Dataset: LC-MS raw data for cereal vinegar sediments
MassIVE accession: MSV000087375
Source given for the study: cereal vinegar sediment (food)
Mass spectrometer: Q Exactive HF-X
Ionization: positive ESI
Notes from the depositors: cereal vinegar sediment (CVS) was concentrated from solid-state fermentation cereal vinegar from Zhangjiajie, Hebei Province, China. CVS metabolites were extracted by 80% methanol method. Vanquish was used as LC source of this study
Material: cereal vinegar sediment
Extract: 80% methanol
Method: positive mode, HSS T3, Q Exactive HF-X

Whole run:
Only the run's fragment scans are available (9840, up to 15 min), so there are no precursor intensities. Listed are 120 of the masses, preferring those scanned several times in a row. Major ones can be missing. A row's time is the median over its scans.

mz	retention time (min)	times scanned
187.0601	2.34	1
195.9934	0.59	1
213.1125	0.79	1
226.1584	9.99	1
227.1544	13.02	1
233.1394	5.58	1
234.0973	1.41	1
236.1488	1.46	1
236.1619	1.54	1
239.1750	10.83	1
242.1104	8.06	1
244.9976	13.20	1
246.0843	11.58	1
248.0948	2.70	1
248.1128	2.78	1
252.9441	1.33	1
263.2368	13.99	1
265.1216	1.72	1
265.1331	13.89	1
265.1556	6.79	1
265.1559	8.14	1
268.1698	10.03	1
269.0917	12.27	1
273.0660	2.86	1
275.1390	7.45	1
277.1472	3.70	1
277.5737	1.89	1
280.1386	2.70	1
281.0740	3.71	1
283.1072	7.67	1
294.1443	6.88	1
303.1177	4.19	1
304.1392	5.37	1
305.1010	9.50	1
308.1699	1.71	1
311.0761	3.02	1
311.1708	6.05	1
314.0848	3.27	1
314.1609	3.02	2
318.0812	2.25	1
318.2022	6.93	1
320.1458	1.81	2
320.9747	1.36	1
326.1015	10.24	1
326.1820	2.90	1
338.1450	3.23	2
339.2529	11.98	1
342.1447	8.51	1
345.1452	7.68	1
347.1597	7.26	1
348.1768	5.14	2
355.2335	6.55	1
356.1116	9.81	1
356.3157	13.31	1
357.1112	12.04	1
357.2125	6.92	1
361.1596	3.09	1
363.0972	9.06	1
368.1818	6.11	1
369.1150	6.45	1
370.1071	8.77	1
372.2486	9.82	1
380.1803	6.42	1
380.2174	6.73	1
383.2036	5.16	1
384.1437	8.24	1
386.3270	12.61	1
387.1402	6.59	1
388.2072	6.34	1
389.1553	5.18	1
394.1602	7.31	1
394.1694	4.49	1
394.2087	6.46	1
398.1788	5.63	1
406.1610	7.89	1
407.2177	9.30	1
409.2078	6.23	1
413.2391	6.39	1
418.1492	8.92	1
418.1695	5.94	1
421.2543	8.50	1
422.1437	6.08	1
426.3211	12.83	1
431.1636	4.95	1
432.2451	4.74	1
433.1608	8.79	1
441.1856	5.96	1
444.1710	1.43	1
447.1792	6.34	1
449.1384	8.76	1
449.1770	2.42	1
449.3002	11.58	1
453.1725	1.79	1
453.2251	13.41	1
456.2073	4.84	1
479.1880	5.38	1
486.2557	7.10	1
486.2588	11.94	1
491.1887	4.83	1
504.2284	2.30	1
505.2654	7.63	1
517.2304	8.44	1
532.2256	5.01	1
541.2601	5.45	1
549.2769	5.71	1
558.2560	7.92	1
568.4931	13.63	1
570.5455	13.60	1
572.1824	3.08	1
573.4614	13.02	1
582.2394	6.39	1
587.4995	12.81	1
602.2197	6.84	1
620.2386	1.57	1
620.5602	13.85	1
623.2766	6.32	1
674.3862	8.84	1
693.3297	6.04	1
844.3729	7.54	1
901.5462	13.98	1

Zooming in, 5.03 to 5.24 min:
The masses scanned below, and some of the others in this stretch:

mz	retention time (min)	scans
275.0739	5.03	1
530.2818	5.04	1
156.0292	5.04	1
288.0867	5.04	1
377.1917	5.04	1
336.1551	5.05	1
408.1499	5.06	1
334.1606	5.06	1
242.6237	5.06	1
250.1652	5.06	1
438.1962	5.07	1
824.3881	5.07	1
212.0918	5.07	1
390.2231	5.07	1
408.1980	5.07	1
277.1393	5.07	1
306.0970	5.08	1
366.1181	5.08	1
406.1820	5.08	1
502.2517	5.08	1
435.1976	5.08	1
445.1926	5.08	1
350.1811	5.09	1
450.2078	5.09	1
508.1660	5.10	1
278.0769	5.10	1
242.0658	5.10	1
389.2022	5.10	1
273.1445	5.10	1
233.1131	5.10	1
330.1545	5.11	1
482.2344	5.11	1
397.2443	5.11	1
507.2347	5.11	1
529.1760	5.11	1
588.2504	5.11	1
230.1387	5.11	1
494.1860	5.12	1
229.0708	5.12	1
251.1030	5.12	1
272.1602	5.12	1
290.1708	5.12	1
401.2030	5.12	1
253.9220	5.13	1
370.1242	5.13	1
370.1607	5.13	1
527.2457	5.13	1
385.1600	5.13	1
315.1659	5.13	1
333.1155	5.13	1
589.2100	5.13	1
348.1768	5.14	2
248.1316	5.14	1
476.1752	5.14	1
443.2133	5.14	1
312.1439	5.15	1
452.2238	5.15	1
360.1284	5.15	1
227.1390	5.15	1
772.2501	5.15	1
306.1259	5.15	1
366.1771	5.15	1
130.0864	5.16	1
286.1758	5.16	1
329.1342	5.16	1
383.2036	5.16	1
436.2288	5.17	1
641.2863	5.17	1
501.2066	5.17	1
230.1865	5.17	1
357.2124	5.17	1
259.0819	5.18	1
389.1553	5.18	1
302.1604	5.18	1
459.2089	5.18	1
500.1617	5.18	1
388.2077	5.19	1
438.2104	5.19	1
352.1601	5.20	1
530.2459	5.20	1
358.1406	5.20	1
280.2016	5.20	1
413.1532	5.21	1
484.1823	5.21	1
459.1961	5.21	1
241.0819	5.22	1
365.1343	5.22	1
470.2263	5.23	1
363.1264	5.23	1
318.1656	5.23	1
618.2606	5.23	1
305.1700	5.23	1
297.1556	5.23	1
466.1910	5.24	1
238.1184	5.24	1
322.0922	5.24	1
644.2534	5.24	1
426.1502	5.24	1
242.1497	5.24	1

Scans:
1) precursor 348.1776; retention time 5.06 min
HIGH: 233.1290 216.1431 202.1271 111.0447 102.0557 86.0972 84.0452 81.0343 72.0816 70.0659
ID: Best ion formula, uncertain: C14H26N3O7+. A better scan would help confirm this.
Annotated peaks: 70.0659 C4H8N+; 72.0816 C4H10N+; 81.0343 C5H5O+; 84.0452 C4H6NO+; 86.0972 C5H12N+; 102.0557 C4H8NO2+; 111.0447 C6H7O2+; 233.1290 C13H17N2O2+

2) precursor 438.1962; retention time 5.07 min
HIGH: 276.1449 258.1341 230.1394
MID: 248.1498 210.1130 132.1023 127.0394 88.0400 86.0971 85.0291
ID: The ion is C18H32NO11+.
Structure candidates for C18H33NO12 [M+H-H2O]+, most likely first: CC(C)CC(NCC1(O)OC(CO)C(OC2OC(CO)C(O)C(O)C2O)C1O)C(=O)O 0.10; CC(C)CC(NCC1(O)OCC(O)C(OC2OC(CO)C(O)C(O)C2O)C1O)C(=O)O 0.04; something else 0.86
Annotated peaks: 85.0291 C4H5O2+; 86.0971 C5H12N+; 88.0400 C3H6NO2+; 127.0394 C6H7O3+; 132.1023 C6H14NO2+; 210.1130 C11H16NO3+; 230.1394 C11H20NO4+; 248.1498 C11H22NO5+ (C7H10O6 lost); 258.1341 C12H20NO5+ (C6H12O6 lost); 276.1449 C12H22NO6+ (C6H10O5 lost)

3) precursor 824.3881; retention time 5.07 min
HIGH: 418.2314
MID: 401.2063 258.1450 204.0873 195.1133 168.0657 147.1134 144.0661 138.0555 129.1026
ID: Ion C33H58N7O17+, likely [M+H]+ of C33H57N7O17; structure open.
Structure candidates for C33H57N7O17 [M+H]+, most likely first: (NAG)(NAM)-AqK, CC(=O)NC1C(OC2C(CO)OC(O)C(NC(C)=O)C2OC(C)C(=O)NC(C)C(=O)NC(CCC(=O)NC(CCCCN)C(=O)O)C(N)=O)OC(CO)C(O)C1O (in silico) 0.10; CC(=O)NC1C(O)OC(CO)C(OC2OC(CO)C(O)C(OC(C)C(=O)NC(C)C(=O)NC(CCC(=O)NC(CCCCN)C(=O)O)C(N)=O)C2NC(C)=O)C1O 0.06; something else 0.84
Annotated peaks: 129.1026 C6H13N2O+; 138.0555 C7H8NO2+; 144.0661 C6H10NO3+; 147.1134 C6H15N2O2+; 168.0657 C8H10NO3+; 195.1133 C10H15N2O2+; 204.0873 C8H14NO5+; 258.1450 C9H18N6O3+•

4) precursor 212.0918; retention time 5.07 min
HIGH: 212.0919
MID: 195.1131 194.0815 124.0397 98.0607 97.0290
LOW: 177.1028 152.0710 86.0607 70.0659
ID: Ion C10H14NO4+, likely [M+H]+ of C10H13NO4; structure open.
Annotated peaks: 70.0659 C4H8N+ (C6H6O4 lost); 86.0607 C4H8NO+ (C6H6O3 lost); 97.0290 C5H5O2+ (C5H9NO2 lost); 98.0607 C5H8NO+ (C5H6O3 lost); 124.0397 C6H6NO2+ (C4H8O2 lost); 152.0710 C8H10NO2+ (C2H4O2 lost); 194.0815 C10H12NO3+ (H2O lost); 212.0919 C10H14NO4+ (precursor)

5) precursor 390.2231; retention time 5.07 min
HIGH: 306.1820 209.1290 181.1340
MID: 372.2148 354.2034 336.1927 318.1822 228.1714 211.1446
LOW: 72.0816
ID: Ion C17H32N3O7+, likely [M+H]+ of C17H31N3O7; structure open.
Annotated peaks: 72.0816 C4H10N+; 181.1340 C10H17N2O+; 209.1290 C11H17N2O2+ (C6H15NO5 lost); 211.1446 C11H19N2O2+ (C6H13NO5 lost); 228.1714 C11H22N3O2+ (C6H10O5 lost); 306.1820 C16H24N3O3+; 318.1822 C17H24N3O3+; 336.1927 C17H26N3O4+ (3 H2O lost); 354.2034 C17H28N3O5+ (2 H2O lost); 372.2148 C17H30N3O6+ (H2O lost)

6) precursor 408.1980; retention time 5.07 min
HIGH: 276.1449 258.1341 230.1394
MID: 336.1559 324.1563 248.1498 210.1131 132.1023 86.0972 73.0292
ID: Best ion formula, uncertain: C16H30N3O9+. Another ion of the same compound would help confirm this.
Annotated peaks: 73.0292 C3H5O2+; 86.0972 C5H12N+; 132.1023 C6H14NO2+; 210.1131 C11H16NO3+ (C5H14N2O6 lost); 230.1394 C11H20NO4+ (C5H10N2O5 lost); 248.1498 C11H22NO5+ (C5H8N2O4 lost); 258.1341 C12H20NO5+ (C4H10N2O4 lost); 276.1449 C12H22NO6+ (C4H8N2O3 lost); 324.1563 C15H22N3O5+; 336.1559 C16H22N3O5+

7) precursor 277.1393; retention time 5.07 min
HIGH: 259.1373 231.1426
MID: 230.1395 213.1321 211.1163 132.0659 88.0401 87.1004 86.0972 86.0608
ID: Best ion formula, uncertain: C11H21N2O6+. Another ion of the same compound would help confirm this. Much of the strong signal is not assigned to this ion.

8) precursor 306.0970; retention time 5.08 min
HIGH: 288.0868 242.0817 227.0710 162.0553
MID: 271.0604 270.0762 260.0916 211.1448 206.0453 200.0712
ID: Ion C15H16NO6+, likely [M+H]+ of C15H15NO6; structure open.
Annotated peaks: 162.0553 C9H8NO2+ (C6H8O4 lost); 200.0712 C12H10NO2+ (C3H6O4 lost); 206.0453 C10H8NO4+ (C5H8O2 lost); 227.0710 C14H11O3+ (CH5NO3 lost); 242.0817 C14H12NO3+ (CH2O2 + H2O lost); 271.0604 C15H11O5+ (H2O + NH3 lost)

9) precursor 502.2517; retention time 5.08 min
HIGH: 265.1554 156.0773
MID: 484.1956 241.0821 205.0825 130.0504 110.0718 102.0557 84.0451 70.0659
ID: Best ion formula, uncertain: C21H36N5O9+. The call may need more than this one scan.
Annotated peaks: 70.0659 C4H8N+; 84.0451 C4H6NO+; 102.0557 C4H8NO2+; 110.0718 C5H8N3+; 130.0504 C5H8NO3+; 156.0773 C6H10N3O2+; 205.0825 C7H13N2O5+; 241.0821 C10H13N2O5+; 265.1554 C14H21N2O3+

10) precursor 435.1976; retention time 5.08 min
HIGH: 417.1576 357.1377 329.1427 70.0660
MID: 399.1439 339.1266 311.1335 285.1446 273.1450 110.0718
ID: Fragments with one fitting formula: 110.0718 C5H8N3+, 70.0660 C4H8N+. Often a marker: 110.0718 (histidine immonium), 70.0660 (proline immonium); isomers are possible.

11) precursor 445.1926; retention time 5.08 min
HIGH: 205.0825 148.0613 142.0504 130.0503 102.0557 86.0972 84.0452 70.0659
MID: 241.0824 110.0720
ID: Fragments with one fitting formula: 148.0613 C5H10NO4+, 142.0504 C6H8NO3+, 130.0503 C5H8NO3+, 110.0720 C5H8N3+, 102.0557 C4H8NO2+, 86.0972 C5H12N+, 84.0452 C4H6NO+, 70.0659 C4H8N+. Often a marker: 110.0720 (histidine immonium), 86.0972 (leucine or isoleucine immonium), 84.0452 (glutamate or glutamine fragment); isomers are possible. Tentative formulas, best first: C18H29N4O9+ 0.28.

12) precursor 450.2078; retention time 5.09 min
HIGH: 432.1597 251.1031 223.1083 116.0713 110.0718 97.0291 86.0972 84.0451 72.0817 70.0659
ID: Fragments with one fitting formula: 116.0713 C5H10NO2+, 110.0718 C5H8N3+, 97.0291 C5H5O2+, 86.0972 C5H12N+, 84.0451 C4H6NO+, 70.0659 C4H8N+. Often a marker: 110.0718 (histidine immonium), 86.0972 (leucine or isoleucine immonium), 84.0451 (glutamate or glutamine fragment); isomers are possible. Tentative formulas, best first: C18H32N3O10+ 0.47.

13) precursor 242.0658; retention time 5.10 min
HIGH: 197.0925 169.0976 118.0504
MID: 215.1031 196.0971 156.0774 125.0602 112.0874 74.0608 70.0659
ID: Fragments with one fitting formula: 125.0602 C7H9O2+, 118.0504 C4H8NO3+, 74.0608 C3H8NO+, 70.0659 C4H8N+. Often a marker: 70.0659 (proline immonium); isomers are possible.

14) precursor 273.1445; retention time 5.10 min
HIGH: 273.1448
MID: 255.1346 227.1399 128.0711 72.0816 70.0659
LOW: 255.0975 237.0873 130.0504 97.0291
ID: The ion is C12H21N2O5+.
Annotated peaks: 70.0659 C4H8N+; 72.0816 C4H10N+; 97.0291 C5H5O2+ (C7H16N2O3 lost); 128.0711 C6H10NO2+ (C6H11NO3 lost); 130.0504 C5H8NO3+ (C7H13NO2 lost); 227.1399 C11H19N2O3+ (CH2O2 lost); 255.1346 C12H19N2O4+ (H2O lost); 273.1448 C12H21N2O5+ (precursor)

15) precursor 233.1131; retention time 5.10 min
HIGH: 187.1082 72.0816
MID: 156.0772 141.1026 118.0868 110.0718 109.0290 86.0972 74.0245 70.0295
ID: Ion C9H17N2O5+, likely [M+H]+ of C9H16N2O5; structure open.
Structure candidates for C9H16N2O5 [M+H]+, most likely first: CC(C)C(NC(=O)CC(N)C(=O)O)C(=O)O 0.46; Aspartyl-Valine, CC(C)C(NC(=O)C(N)CC(=O)O)C(=O)O 0.17; something else 0.37
Annotated peaks: 70.0295 C3H4NO+ (C6H13NO4 lost); 72.0816 C4H10N+ (C5H7NO5 lost); 74.0245 C2H4NO2+ (C7H13NO3 lost); 86.0972 C5H12N+ (C4H5NO5 lost); 109.0290 C6H5O2+; 118.0868 C5H12NO2+ (C4H5NO3 lost); 141.1026 C7H13N2O+ (C2H4O4 lost); 187.1082 C8H15N2O3+ (CH2O2 lost)

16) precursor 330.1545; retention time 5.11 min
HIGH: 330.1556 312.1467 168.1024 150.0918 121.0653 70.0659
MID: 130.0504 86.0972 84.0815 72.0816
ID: The ion is C15H24NO7+.
Annotated peaks: 70.0659 C4H8N+; 72.0816 C4H10N+; 84.0815 C5H10N+; 86.0972 C5H12N+; 121.0653 C8H9O+; 130.0504 C5H8NO3+; 150.0918 C9H12NO+ (C6H12O6 lost); 168.1024 C9H14NO2+ (C6H10O5 lost); 312.1467 C15H22NO6+ (H2O lost); 330.1556 C15H24NO7+ (precursor)

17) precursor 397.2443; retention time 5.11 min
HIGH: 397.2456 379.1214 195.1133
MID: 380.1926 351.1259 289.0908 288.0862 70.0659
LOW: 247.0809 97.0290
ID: Fragments with one fitting formula: 97.0290 C5H5O2+, 70.0659 C4H8N+.

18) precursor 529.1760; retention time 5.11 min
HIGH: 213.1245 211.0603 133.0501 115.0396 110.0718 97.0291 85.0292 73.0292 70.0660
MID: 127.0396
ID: Fragments with one fitting formula: 133.0501 C5H9O4+, 127.0396 C6H7O3+, 115.0396 C5H7O3+, 110.0718 C5H8N3+, 97.0291 C5H5O2+, 85.0292 C4H5O2+, 73.0292 C3H5O2+, 70.0660 C4H8N+. Often a marker: 110.0718 (histidine immonium), 70.0660 (proline immonium); isomers are possible.

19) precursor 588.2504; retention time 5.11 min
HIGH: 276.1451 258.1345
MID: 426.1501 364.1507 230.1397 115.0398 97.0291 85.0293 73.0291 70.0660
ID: Fragments with one fitting formula: 115.0398 C5H7O3+, 97.0291 C5H5O2+, 85.0293 C4H5O2+, 73.0291 C3H5O2+, 70.0660 C4H8N+. Often a marker: 70.0660 (proline immonium); isomers are possible.

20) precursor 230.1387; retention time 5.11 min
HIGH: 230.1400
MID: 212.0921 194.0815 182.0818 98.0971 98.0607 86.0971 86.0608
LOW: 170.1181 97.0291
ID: The ion is C11H20NO4+.
Annotated peaks: 86.0608 C4H8NO+ (C7H12O3 lost); 86.0971 C5H12N+ (C6H8O4 lost); 97.0291 C5H5O2+ (C6H15NO2 lost); 98.0607 C5H8NO+ (C6H12O3 lost); 98.0971 C6H12N+ (C5H8O4 lost); 170.1181 C9H16NO2+ (C2H4O2 lost); 182.0818 C9H12NO3+; 230.1400 C11H20NO4+ (precursor)

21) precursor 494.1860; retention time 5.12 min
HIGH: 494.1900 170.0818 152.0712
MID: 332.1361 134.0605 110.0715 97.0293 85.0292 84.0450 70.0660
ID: Ion C20H32NO13+, likely [M+H]+ of C20H31NO13; structure open.
Annotated peaks: 70.0660 C4H8N+; 84.0450 C4H6NO+; 85.0292 C4H5O2+; 97.0293 C5H5O2+; 134.0605 C8H8NO+; 152.0712 C8H10NO2+; 170.0818 C8H12NO3+; 332.1361 C14H22NO8+ (C6H10O5 lost); 494.1900 C20H32NO13+ (precursor)

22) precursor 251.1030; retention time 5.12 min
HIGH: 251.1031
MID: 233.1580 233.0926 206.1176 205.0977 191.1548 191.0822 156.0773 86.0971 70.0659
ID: Best ion formula, uncertain: C12H15N2O4+.
Annotated peaks: 70.0659 C4H8N+ (C8H7NO4 lost); 191.0822 C10H11N2O2+ (C2H4O2 lost); 205.0977 C11H13N2O2+ (CH2O2 lost); 233.0926 C12H13N2O3+ (H2O lost); 251.1031 C12H15N2O4+ (precursor)

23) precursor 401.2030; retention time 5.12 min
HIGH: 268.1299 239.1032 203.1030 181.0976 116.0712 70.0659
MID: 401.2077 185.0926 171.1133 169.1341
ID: Fragments with one fitting formula: 171.1133 C8H15N2O2+, 169.1341 C9H17N2O+, 116.0712 C5H10NO2+, 70.0659 C4H8N+. Often a marker: 70.0659 (proline immonium); isomers are possible. Tentative formulas, best first: C17H29N4O7+ 0.36.

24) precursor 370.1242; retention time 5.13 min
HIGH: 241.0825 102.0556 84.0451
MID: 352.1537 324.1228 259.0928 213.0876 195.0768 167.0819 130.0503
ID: The ion is C15H20N3O8+.
Annotated peaks: 84.0451 C4H6NO+; 102.0556 C4H8NO2+; 130.0503 C5H8NO3+; 167.0819 C8H11N2O2+; 195.0768 C9H11N2O3+ (C6H9NO5 lost); 213.0876 C9H13N2O4+ (C6H7NO4 lost); 241.0825 C10H13N2O5+ (C5H7NO3 lost); 259.0928 C10H15N2O6+ (C5H5NO2 lost)

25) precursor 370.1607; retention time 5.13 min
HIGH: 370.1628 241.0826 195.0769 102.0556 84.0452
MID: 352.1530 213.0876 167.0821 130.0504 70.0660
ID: The ion is C16H24N3O7+.
Annotated peaks: 70.0660 C4H8N+; 84.0452 C4H6NO+; 102.0556 C4H8NO2+; 130.0504 C5H8NO3+; 167.0821 C8H11N2O2+; 195.0769 C9H11N2O3+ (C7H13NO4 lost); 213.0876 C9H13N2O4+ (C7H11NO3 lost); 241.0826 C10H13N2O5+ (C6H11NO2 lost); 352.1530 C16H22N3O6+ (H2O lost); 370.1628 C16H24N3O7+ (precursor)

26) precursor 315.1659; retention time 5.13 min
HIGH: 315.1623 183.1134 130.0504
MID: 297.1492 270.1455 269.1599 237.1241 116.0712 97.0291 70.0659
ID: Neutral losses: CH3NO to 270.1455. Fragments with one fitting formula: 130.0504 C5H8NO3+, 116.0712 C5H10NO2+, 97.0291 C5H5O2+, 70.0659 C4H8N+. Often a marker: 70.0659 (proline immonium); isomers are possible.

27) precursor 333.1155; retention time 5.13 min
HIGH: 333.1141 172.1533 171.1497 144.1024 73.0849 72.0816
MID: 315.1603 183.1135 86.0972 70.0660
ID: Fragments with one fitting formula: 144.1024 C7H14NO2+, 86.0972 C5H12N+, 72.0816 C4H10N+, 70.0660 C4H8N+. Often a marker: 86.0972 (leucine or isoleucine immonium); isomers are possible.

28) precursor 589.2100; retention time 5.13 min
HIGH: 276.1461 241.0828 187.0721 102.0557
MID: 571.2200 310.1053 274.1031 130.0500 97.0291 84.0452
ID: Fragments with one fitting formula: 130.0500 C5H8NO3+, 102.0557 C4H8NO2+, 97.0291 C5H5O2+, 84.0452 C4H6NO+. Often a marker: 84.0452 (glutamate or glutamine fragment); isomers are possible.

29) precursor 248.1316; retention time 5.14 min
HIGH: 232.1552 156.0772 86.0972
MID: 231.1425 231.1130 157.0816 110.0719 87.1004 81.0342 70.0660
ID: Fragments with one fitting formula: 86.0972 C5H12N+, 70.0660 C4H8N+. Often a marker: 86.0972 (leucine or isoleucine immonium), 70.0660 (proline immonium); isomers are possible.

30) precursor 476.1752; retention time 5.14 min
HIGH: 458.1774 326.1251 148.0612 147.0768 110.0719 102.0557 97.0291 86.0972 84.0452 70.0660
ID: Fragments with one fitting formula: 148.0612 C5H10NO4+, 147.0768 C5H11N2O3+, 110.0719 C5H8N3+, 102.0557 C4H8NO2+, 97.0291 C5H5O2+, 86.0972 C5H12N+, 84.0452 C4H6NO+, 70.0660 C4H8N+. Often a marker: 110.0719 (histidine immonium), 86.0972 (leucine or isoleucine immonium), 84.0452 (glutamate or glutamine fragment); isomers are possible.

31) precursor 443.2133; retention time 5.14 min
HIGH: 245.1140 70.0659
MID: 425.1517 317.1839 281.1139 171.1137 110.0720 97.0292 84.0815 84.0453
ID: Ion C19H31N4O8+, likely [M+H]+ of C19H30N4O8; structure open. Class: Polypeptides.
Annotated peaks: 70.0659 C4H8N+; 84.0453 C4H6NO+; 84.0815 C5H10N+; 97.0292 C5H5O2+; 110.0720 C5H8N3+; 171.1137 C8H15N2O2+; 245.1140 C10H17N2O5+ (C9H14N2O3 lost); 281.1139 C13H17N2O5+ (C6H14N2O3 lost); 317.1839 C13H25N4O5+ (C6H6O3 lost)

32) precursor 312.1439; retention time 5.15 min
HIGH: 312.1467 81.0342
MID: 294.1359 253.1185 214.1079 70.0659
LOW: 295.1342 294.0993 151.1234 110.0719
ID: Formula only (level 4): ion C15H22NO6+; adduct uncertain.
Annotated peaks: 70.0659 C4H8N+; 81.0342 C5H5O+; 214.1079 C10H16NO4+ (C5H6O2 lost); 294.1359 C15H20NO5+ (H2O lost); 312.1467 C15H22NO6+ (precursor)

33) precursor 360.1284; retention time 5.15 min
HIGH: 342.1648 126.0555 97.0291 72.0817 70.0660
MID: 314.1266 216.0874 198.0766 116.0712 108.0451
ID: Ion C15H22NO9+, likely [M+H]+ of C15H21NO9; structure open.
Annotated peaks: 70.0660 C4H8N+; 72.0817 C4H10N+; 97.0291 C5H5O2+; 108.0451 C6H6NO+; 116.0712 C5H10NO2+; 126.0555 C6H8NO2+; 198.0766 C9H12NO4+ (C6H10O5 lost); 216.0874 C9H14NO5+ (C6H8O4 lost)

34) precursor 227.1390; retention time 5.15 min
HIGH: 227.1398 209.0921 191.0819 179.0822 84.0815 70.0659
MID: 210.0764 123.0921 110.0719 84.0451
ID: Best ion formula, uncertain: C11H19N2O3+.
Annotated peaks: 70.0659 C4H8N+ (C7H11NO3 lost); 84.0451 C4H6NO+ (C7H13NO2 lost); 84.0815 C5H10N+ (C6H9NO3 lost); 123.0921 C7H11N2+ (C4H8O3 lost); 179.0822 C9H11N2O2+; 227.1398 C11H19N2O3+ (precursor)

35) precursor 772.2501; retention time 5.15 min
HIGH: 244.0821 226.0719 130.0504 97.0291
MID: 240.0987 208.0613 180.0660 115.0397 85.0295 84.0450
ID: Fragments with one fitting formula: 130.0504 C5H8NO3+, 115.0397 C5H7O3+, 97.0291 C5H5O2+, 84.0450 C4H6NO+. Often a marker: 84.0450 (glutamate or glutamine fragment); isomers are possible.

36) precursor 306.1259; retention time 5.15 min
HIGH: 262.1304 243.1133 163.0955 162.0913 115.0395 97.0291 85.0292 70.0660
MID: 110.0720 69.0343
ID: Fragments with one fitting formula: 110.0720 C5H8N3+, 97.0291 C5H5O2+, 85.0292 C4H5O2+, 70.0660 C4H8N+, 69.0343 C4H5O+. Often a marker: 110.0720 (histidine immonium), 70.0660 (proline immonium); isomers are possible.

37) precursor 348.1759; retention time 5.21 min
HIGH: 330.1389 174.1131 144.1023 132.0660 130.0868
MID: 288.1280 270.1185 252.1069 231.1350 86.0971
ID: Ion C14H26N3O7+, likely [M+H]+ of C14H25N3O7; structure open. A better scan would help confirm this.
Structure candidates for C14H25N3O7 [M+H]+, most likely first: Leu-Glu-Ser, CC(C)CC(N)C(=O)NC(CCC(=O)O)C(=O)NC(CO)C(=O)O 0.06; Ile-Glu-Ser, CCC(C)C(N)C(=O)NC(CCC(=O)O)C(=O)NC(CO)C(=O)O 0.04; something else 0.90
Annotated peaks: 86.0971 C5H12N+; 130.0868 C6H12NO2+; 132.0660 C5H10NO3+; 144.1023 C7H14NO2+; 174.1131 C8H16NO3+ (C6H10N2O4 lost); 231.1350 C10H19N2O4+ (C4H7NO3 lost)

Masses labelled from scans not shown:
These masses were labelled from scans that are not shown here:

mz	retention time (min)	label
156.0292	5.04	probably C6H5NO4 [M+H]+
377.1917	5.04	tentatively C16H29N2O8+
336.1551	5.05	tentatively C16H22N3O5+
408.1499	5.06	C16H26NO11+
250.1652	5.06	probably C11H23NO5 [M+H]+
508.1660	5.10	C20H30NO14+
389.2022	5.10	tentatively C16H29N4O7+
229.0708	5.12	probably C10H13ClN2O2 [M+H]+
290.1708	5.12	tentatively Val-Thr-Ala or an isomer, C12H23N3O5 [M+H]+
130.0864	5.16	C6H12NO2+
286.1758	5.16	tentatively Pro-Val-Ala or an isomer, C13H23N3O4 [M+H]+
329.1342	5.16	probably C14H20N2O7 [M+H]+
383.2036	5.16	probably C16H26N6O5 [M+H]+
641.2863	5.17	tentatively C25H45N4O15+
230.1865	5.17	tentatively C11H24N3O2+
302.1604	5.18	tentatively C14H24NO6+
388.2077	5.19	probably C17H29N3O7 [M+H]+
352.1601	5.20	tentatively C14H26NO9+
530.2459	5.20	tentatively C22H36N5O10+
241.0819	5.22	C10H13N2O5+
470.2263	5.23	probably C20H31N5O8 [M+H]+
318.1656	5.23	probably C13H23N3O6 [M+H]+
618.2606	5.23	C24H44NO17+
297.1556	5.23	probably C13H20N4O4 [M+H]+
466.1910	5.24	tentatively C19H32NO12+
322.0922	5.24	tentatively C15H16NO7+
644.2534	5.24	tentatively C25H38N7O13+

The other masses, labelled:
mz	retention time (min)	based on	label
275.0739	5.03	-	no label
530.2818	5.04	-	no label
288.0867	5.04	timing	probably [M+H-H2O]+ of the molecule that gives 306.0970 (C15H15NO6)
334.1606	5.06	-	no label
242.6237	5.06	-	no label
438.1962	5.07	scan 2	C18H32NO11+
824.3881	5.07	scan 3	probably C33H57N7O17 [M+H]+
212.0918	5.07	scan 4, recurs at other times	probably C10H13NO4 [M+H]+ (perhaps background, or a peak's tail)
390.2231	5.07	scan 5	probably C17H31N3O7 [M+H]+
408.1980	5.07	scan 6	tentatively C16H30N3O9+
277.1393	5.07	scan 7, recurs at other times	tentatively C11H21N2O6+ (the spectrum may be mixed) (perhaps background, or a peak's tail)
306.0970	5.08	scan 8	probably C15H15NO6 [M+H]+
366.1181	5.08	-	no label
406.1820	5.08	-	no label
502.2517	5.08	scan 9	tentatively C21H36N5O9+
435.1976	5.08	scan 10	no label
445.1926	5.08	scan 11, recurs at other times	no label (perhaps background, or a peak's tail)
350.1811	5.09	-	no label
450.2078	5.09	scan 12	no label
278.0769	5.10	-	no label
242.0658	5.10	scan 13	no label
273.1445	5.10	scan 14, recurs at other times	C12H21N2O5+ (perhaps background, or a peak's tail)
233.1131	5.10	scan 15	probably C9H16N2O5 [M+H]+
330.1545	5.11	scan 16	C15H24NO7+
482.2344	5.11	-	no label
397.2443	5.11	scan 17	no label
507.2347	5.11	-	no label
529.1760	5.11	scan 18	no label
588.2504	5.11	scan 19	no label
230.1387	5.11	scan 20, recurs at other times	C11H20NO4+ (perhaps background, or a peak's tail)
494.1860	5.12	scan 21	probably C20H31NO13 [M+H]+
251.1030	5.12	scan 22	tentatively C12H15N2O4+
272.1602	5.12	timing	probably [M+H-H2O]+ of the molecule that gives 290.1708 (tentatively Val-Thr-Ala or an isomer)
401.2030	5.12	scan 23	no label
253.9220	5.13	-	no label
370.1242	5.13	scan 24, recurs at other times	C15H20N3O8+ (perhaps background, or a peak's tail)
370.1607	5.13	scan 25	C16H24N3O7+
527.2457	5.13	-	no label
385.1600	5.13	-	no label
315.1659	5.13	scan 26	no label
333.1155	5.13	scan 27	no label
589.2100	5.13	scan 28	no label
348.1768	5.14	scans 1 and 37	probably C14H25N3O7 [M+H]+
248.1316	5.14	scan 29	no label
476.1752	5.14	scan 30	no label
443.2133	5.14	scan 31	probably C19H30N4O8 [M+H]+
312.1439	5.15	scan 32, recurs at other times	C15H22NO6+ (perhaps background, or a peak's tail)
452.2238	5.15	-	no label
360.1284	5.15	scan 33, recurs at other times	probably C15H21NO9 [M+H]+ (perhaps background, or a peak's tail)
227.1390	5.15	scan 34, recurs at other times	tentatively C11H19N2O3+ (perhaps background, or a peak's tail)
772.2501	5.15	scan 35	no label
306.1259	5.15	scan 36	no label
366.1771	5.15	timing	probably [M+H-NH3]+ of the molecule that gives 383.2036 (C16H26N6O5)
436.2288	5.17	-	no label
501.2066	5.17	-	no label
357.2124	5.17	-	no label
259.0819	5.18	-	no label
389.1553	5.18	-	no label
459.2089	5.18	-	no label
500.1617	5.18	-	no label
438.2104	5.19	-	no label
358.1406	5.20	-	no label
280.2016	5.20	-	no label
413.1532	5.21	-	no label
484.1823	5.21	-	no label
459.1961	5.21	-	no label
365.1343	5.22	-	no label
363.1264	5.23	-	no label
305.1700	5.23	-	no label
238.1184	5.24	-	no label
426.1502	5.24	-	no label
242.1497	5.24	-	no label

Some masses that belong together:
- At 5.08 min, 2 masses probably come from one molecule, C15H15NO6: 306.0970 [M+H]+ and 288.0867 [M+H-H2O]+.
- At 5.12 min, 2 masses probably come from one molecule, tentatively Val-Thr-Ala or an isomer (C12H23N3O5): 290.1708 [M+H]+ and 272.1602 [M+H-H2O]+.
- At 5.16 min, 2 masses probably come from one molecule, C16H26N6O5: 383.2036 [M+H]+ and 366.1771 [M+H-NH3]+.